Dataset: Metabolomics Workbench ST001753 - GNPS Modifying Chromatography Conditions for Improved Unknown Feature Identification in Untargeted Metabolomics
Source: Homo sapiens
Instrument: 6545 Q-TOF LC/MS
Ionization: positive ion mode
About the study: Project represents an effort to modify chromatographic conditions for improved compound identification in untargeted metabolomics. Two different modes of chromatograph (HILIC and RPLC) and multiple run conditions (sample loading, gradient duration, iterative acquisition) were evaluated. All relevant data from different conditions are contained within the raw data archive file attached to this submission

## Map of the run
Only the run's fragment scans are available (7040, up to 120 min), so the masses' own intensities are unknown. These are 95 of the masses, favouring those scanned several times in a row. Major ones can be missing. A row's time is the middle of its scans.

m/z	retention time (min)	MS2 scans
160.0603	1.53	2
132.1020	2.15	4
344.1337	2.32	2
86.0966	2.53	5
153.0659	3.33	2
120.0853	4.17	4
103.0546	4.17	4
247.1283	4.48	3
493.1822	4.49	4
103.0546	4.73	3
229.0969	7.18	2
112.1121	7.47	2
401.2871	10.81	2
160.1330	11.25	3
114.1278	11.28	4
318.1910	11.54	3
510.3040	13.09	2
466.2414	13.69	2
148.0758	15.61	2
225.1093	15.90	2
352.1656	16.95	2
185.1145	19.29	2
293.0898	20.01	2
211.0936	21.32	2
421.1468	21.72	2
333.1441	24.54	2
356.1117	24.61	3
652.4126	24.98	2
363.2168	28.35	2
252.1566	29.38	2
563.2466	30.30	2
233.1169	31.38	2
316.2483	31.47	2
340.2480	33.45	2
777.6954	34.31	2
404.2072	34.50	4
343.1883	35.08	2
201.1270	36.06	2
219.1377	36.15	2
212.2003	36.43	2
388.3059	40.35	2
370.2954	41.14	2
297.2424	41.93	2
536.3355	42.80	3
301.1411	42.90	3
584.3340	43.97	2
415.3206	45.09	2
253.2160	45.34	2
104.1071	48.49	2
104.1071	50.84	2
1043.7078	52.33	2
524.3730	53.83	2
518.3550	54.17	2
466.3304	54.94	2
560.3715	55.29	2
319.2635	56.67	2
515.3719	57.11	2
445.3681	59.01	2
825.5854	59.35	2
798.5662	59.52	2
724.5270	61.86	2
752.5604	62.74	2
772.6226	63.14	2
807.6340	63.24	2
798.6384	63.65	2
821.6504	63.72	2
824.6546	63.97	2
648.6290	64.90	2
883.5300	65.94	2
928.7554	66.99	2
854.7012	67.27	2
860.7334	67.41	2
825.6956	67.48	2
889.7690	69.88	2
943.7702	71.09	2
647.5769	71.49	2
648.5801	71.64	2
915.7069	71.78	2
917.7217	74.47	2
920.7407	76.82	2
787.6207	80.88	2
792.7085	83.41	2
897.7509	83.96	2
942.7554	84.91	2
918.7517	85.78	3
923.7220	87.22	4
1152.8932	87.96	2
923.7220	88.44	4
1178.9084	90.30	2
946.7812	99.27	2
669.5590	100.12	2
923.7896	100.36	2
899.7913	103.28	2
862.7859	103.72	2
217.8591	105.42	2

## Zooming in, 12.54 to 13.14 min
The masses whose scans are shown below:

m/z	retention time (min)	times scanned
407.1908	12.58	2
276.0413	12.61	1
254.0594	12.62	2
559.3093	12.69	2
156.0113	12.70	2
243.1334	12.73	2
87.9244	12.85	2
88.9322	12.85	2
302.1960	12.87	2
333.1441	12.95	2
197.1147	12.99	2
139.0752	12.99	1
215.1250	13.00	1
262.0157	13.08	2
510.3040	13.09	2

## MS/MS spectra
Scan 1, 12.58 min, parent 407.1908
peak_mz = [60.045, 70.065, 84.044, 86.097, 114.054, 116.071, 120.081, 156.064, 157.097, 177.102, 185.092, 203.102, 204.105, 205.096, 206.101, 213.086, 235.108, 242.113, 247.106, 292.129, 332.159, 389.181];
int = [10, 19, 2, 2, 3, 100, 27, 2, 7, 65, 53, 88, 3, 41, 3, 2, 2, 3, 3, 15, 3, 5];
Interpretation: Fragments with one fitting formula: 120.081 C8H10N+, 116.071 C5H10NO2+, 70.065 C4H8N+, 60.045 C2H6NO+. Candidate ion formulas, none certain: C19H27N4O6+, score 0.09.

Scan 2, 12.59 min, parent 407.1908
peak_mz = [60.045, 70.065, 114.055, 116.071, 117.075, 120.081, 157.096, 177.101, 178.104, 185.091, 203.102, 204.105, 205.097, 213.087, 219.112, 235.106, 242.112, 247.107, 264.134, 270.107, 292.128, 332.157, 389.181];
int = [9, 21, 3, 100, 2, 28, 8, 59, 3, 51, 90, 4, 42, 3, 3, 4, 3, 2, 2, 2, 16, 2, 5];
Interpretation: Fragments with one fitting formula: 120.081 C8H10N+, 116.071 C5H10NO2+, 70.065 C4H8N+, 60.045 C2H6NO+.

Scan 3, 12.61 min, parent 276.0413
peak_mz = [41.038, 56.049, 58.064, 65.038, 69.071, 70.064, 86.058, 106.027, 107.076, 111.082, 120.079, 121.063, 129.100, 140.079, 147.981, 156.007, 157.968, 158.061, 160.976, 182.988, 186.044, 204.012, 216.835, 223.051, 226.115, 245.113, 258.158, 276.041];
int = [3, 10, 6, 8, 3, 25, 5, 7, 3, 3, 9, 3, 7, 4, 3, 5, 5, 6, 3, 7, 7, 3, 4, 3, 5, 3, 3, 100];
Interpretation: Ion C10H11N3NaO3S+, likely [M+Na]+ of C10H11N3O3S; structure open. This ion alone may not settle the call.
Peak assignments: 276.041 = precursor; 121.063 = C6H7N3+•; 106.027 = C4H5NNaO+; 70.064 = C4H8N+; 65.038 = C5H5+; 58.064 = C3H8N+; 56.049 = C3H6N+; 41.038 = C3H5+

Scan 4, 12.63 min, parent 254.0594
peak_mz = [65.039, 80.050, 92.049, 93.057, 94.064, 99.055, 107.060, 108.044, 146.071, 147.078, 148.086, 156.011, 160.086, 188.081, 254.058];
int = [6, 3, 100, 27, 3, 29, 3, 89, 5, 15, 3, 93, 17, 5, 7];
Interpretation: Comes out with scan 3, and the two masses fit one molecule, C10H11N3O3S, as [M+Na]+ there and [M+H]+ here. That would make the ion C10H12N3O3S+.
Peak assignments: 254.058 = precursor; 188.081 = C10H10N3O+ loss of H2O2S; 160.086 = C9H10N3+ loss of CH2O3S; 156.011 = C6H6NO2S+ loss of C4H6N2O; 147.078 = C8H9N3+•; 146.071 = C8H8N3+; 108.044 = C6H6NO+; 99.055 = C4H7N2O+; 93.057 = C6H7N+•; 92.049 = C6H6N+; 65.039 = C5H5+

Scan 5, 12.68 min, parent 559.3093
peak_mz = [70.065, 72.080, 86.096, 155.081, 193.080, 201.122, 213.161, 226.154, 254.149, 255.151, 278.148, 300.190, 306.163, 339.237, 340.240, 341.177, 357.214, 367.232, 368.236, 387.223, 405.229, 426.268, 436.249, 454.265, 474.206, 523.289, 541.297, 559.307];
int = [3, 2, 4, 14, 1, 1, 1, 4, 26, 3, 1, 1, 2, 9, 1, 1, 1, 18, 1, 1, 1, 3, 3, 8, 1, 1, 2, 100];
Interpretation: Ion C24H43N6O9+, likely [M+H]+ of C24H42N6O9; structure open. Likely class: Polypeptides.
Peak assignments: 559.307 = precursor; 541.297 = C24H41N6O8+ loss of H2O; 523.289 = C24H39N6O7+ loss of 2 H2O; 454.265 = C21H36N5O6+; 405.229 = C12H33N6O9+; 387.223 = C17H31N4O6+; 254.149 = C12H20N3O3+; 226.154 = C11H20N3O2+; 155.081 = C7H11N2O2+; 86.096 = C5H12N+; 72.080 = C4H10N+; 70.065 = C4H8N+
Ranked candidates for C24H42N6O9 [M+H]+: CC(C)CC(NC(=O)C(NC(=O)CNC(=O)C1CCCN1)C(C)C)C(=O)NC(CO)C(=O)NC(CO)C(=O)O 0.23; CCC(C)C(NC(=O)C(NC(=O)CNC(=O)C1CCCN1)C(C)C)C(=O)NC(CO)C(=O)NC(CO)C(=O)O (in silico) 0.04; other 0.73

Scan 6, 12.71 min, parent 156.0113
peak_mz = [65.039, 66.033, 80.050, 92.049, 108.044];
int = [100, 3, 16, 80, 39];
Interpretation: Ion formula C6H6NO2S+; adduct and structure open. Likely class: Benzene and substituted derivatives.
Peak assignments: 108.044 = C6H6NO+ loss of OS; 92.049 = C6H6N+ loss of O2S; 80.050 = C5H6N+ loss of CO2S; 65.039 = C5H5+ loss of CHNO2S

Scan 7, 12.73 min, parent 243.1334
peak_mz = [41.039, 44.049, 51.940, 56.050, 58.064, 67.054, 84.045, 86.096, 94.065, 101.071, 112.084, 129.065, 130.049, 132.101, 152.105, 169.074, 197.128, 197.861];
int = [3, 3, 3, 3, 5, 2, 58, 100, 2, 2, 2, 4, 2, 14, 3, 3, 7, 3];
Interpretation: Ion formula C11H19N2O4+; adduct and structure open. Likely class: Carboxylic acids and derivatives.
Peak assignments: 197.128 = C10H17N2O2+ loss of CH2O2; 132.101 = C6H14NO2+; 86.096 = C5H12N+; 84.045 = C4H6NO+; 58.064 = C3H8N+

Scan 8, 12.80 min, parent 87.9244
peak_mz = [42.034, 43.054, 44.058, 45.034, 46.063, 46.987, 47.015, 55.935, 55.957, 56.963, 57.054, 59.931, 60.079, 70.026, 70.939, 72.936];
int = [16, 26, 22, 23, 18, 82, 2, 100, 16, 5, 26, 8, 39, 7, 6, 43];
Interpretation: Reads as inorganic or metal-containing ion.

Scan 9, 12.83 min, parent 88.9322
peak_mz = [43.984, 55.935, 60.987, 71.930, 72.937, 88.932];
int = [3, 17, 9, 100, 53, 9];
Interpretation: Reads as inorganic or metal-containing ion.

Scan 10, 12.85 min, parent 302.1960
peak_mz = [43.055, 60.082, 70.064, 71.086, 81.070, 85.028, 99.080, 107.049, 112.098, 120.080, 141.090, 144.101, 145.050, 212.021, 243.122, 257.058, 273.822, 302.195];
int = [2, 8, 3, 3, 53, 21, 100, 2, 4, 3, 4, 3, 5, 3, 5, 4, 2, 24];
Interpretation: Ion formula C15H28NO5+; adduct and structure open.
Peak assignments: 302.195 = precursor; 243.122 = C12H19O5+ loss of C3H9N; 145.050 = C6H9O4+; 99.080 = C6H11O+; 85.028 = C4H5O2+; 81.070 = C6H9+

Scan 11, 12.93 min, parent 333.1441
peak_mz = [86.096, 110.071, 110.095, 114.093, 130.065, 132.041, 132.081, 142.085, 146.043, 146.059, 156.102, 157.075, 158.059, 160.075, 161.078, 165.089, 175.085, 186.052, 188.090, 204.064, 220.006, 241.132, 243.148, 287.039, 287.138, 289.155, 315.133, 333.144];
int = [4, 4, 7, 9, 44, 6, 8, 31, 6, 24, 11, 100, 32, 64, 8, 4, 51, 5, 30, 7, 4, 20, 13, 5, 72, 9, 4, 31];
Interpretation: Ion C17H21N2O5+, likely [M+H]+ of C17H20N2O5; structure open.
Peak assignments: 333.144 = precursor; 315.133 = C17H19N2O4+ loss of H2O; 289.155 = C16H21N2O3+ loss of CO2; 287.138 = C16H19N2O3+ loss of CH2O2; 243.148 = C15H19N2O+ loss of C2H2O4; 241.132 = C15H17N2O+ loss of C2H4O4; 175.085 = C10H11N2O+; 160.075 = C10H10NO+; 158.059 = C10H8NO+; 157.075 = C10H9N2+; 156.102 = C8H14NO2+; 132.081 = C9H10N+; 130.065 = C9H8N+; 110.095 = C7H12N+; 86.096 = C5H12N+
Ranked candidates for C17H20N2O5 [M+H]+: CC(C)CC1(C(=O)O)NC(C(=O)O)CC12C(=O)Nc1ccccc12 (in silico) 0.12; other 0.88

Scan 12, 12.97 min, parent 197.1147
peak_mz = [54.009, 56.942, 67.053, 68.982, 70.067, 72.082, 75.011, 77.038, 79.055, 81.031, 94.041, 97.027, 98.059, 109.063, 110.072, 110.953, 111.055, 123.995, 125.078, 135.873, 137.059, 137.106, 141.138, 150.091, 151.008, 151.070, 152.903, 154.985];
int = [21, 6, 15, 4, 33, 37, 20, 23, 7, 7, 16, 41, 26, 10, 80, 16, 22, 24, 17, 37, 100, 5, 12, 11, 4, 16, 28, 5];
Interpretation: No confident match or formula.

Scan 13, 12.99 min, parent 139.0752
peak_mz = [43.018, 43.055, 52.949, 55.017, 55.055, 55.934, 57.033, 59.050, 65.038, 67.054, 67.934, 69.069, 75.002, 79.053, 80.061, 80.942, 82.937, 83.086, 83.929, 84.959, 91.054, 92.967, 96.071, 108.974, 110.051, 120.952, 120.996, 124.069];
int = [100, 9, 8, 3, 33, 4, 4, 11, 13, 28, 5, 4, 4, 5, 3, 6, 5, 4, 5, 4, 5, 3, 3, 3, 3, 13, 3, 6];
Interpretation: Ion formula C8H11O2+; adduct and structure open.
Peak assignments: 91.054 = C7H7+ loss of CH4O2; 79.053 = C6H7+ loss of C2H4O2; 69.069 = C5H9+ loss of C3H2O2; 67.054 = C5H7+ loss of C3H4O2; 65.038 = C5H5+ loss of C3H6O2; 59.050 = C3H7O+ loss of C5H4O; 55.055 = C4H7+ loss of C4H4O2; 43.055 = C3H7+ loss of C5H4O2; 43.018 = C2H3O+ loss of C6H8O

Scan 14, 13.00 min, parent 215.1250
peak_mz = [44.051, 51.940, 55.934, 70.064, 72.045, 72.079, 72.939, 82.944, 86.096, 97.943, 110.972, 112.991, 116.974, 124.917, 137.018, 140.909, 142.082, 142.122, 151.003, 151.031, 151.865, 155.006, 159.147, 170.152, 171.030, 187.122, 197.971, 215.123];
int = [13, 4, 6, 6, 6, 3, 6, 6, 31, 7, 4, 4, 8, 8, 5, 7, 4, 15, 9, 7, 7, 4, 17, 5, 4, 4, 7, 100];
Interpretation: Fragments with one fitting formula: 142.122 C8H16NO+, 86.096 C5H12N+, 70.064 C4H8N+.

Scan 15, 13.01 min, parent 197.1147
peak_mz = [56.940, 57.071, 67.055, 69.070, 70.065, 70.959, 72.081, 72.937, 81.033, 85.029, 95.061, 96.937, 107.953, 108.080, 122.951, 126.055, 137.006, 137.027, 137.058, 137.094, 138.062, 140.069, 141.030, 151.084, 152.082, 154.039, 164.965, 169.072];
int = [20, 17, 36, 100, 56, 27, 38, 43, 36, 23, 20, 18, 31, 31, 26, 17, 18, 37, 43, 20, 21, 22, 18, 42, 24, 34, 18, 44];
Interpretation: Mass differences fit C2H4O2 to 137.094. Fragments with one fitting formula: 126.055 C6H8NO2+, 72.081 C4H10N+, 69.070 C5H9+.

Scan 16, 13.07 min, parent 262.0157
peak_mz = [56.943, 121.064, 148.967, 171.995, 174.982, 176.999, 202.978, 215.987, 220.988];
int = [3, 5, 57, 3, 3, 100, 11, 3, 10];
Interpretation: Probably not a sample metabolite as such: iron adduct ion, FeC11H12NO3+.

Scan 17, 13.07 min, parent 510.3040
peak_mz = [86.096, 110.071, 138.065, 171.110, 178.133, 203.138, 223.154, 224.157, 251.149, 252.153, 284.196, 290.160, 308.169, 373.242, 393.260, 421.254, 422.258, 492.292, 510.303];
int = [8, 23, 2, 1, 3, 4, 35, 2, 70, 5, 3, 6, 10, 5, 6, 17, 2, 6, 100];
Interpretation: Tentatively CC(C)CC(NC(=O)CNC(=O)C(CC(C)C)NC(=O)C(N)Cc1cnc[nH]1)C(=O)NC(C)C(=O)O or a related isomer (C23H39N7O6, [M+H]+). Likely class: Polypeptides.
Peak assignments: 510.303 = precursor; 492.292 = C23H38N7O5+ loss of H2O; 421.254 = C20H33N6O4+ loss of C3H7NO2; 393.260 = C19H33N6O3+; 203.138 = C9H19N2O3+; 178.133 = C10H16N3+; 110.071 = C5H8N3+; 86.096 = C5H12N+
Ranked candidates for C23H39N7O6 [M+H]+: CC(C)CC(NC(=O)CNC(=O)C(CC(C)C)NC(=O)C(N)Cc1cnc[nH]1)C(=O)NC(C)C(=O)O 0.32; CCC(C)C(NC(=O)C(N)Cc1cnc[nH]1)C(=O)NCC(=O)NC(CC(C)C)C(=O)NC(C)C(=O)O (in silico) 0.03; other 0.65

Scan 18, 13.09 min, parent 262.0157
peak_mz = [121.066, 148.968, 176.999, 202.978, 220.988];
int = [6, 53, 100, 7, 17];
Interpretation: Probably not a sample metabolite as such: iron adduct ion, FeC11H12NO3+.

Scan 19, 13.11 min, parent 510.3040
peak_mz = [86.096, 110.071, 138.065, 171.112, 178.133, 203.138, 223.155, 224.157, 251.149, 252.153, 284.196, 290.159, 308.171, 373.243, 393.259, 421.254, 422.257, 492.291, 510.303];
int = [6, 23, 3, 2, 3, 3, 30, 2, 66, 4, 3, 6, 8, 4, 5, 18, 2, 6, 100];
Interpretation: Tentatively CC(C)CC(NC(=O)CNC(=O)C(CC(C)C)NC(=O)C(N)Cc1cnc[nH]1)C(=O)NC(C)C(=O)O or a related isomer (C23H39N7O6, [M+H]+).
Peak assignments: 510.303 = precursor; 492.291 = C23H38N7O5+ loss of H2O; 421.254 = C20H33N6O4+ loss of C3H7NO2; 393.259 = C19H33N6O3+; 373.243 = C17H33N4O5+; 308.171 = C14H22N5O3+; 284.196 = C14H26N3O3+; 203.138 = C9H19N2O3+; 138.065 = C6H8N3O+; 110.071 = C5H8N3+; 86.096 = C5H12N+
Ranked candidates for C23H39N7O6 [M+H]+: CC(C)CC(NC(=O)CNC(=O)C(CC(C)C)NC(=O)C(N)Cc1cnc[nH]1)C(=O)NC(C)C(=O)O 0.32; CCC(C)C(NC(=O)C(N)Cc1cnc[nH]1)C(=O)NCC(=O)NC(CC(C)C)C(=O)NC(C)C(=O)O (in silico) 0.03; other 0.65

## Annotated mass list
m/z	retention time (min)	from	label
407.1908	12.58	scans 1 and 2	unknown
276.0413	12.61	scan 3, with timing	probably [M+Na]+ of the molecule that gives 254.0594 (C10H11N3O3S)
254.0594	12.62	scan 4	probably C10H11N3O3S [M+H]+
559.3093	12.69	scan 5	probably C24H42N6O9 [M+H]+
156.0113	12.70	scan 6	C6H6NO2S+
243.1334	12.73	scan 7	C11H19N2O4+
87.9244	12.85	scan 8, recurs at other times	probably an inorganic or metal-containing ion (perhaps background, or a peak's tail)
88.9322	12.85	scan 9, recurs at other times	probably an inorganic or metal-containing ion (perhaps background, or a peak's tail)
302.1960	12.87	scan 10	C15H28NO5+
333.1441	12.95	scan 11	probably C17H20N2O5 [M+H]+
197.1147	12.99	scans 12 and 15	unknown
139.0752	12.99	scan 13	C8H11O2+
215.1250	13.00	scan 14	unknown
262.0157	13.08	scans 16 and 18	probably an iron adduct ion
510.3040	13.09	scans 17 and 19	tentatively CC(C)CC(NC(=O)CNC(=O)C(CC(C)C)NC(=O)C(N)Cc1cnc[nH]1)C(=O)NC(C)C(=O)O or an isomer, C23H39N7O6 [M+H]+

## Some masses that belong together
- At 12.62 min, 2 masses probably come from one molecule, C10H11N3O3S: 254.0594 [M+H]+ and 276.0413 [M+Na]+.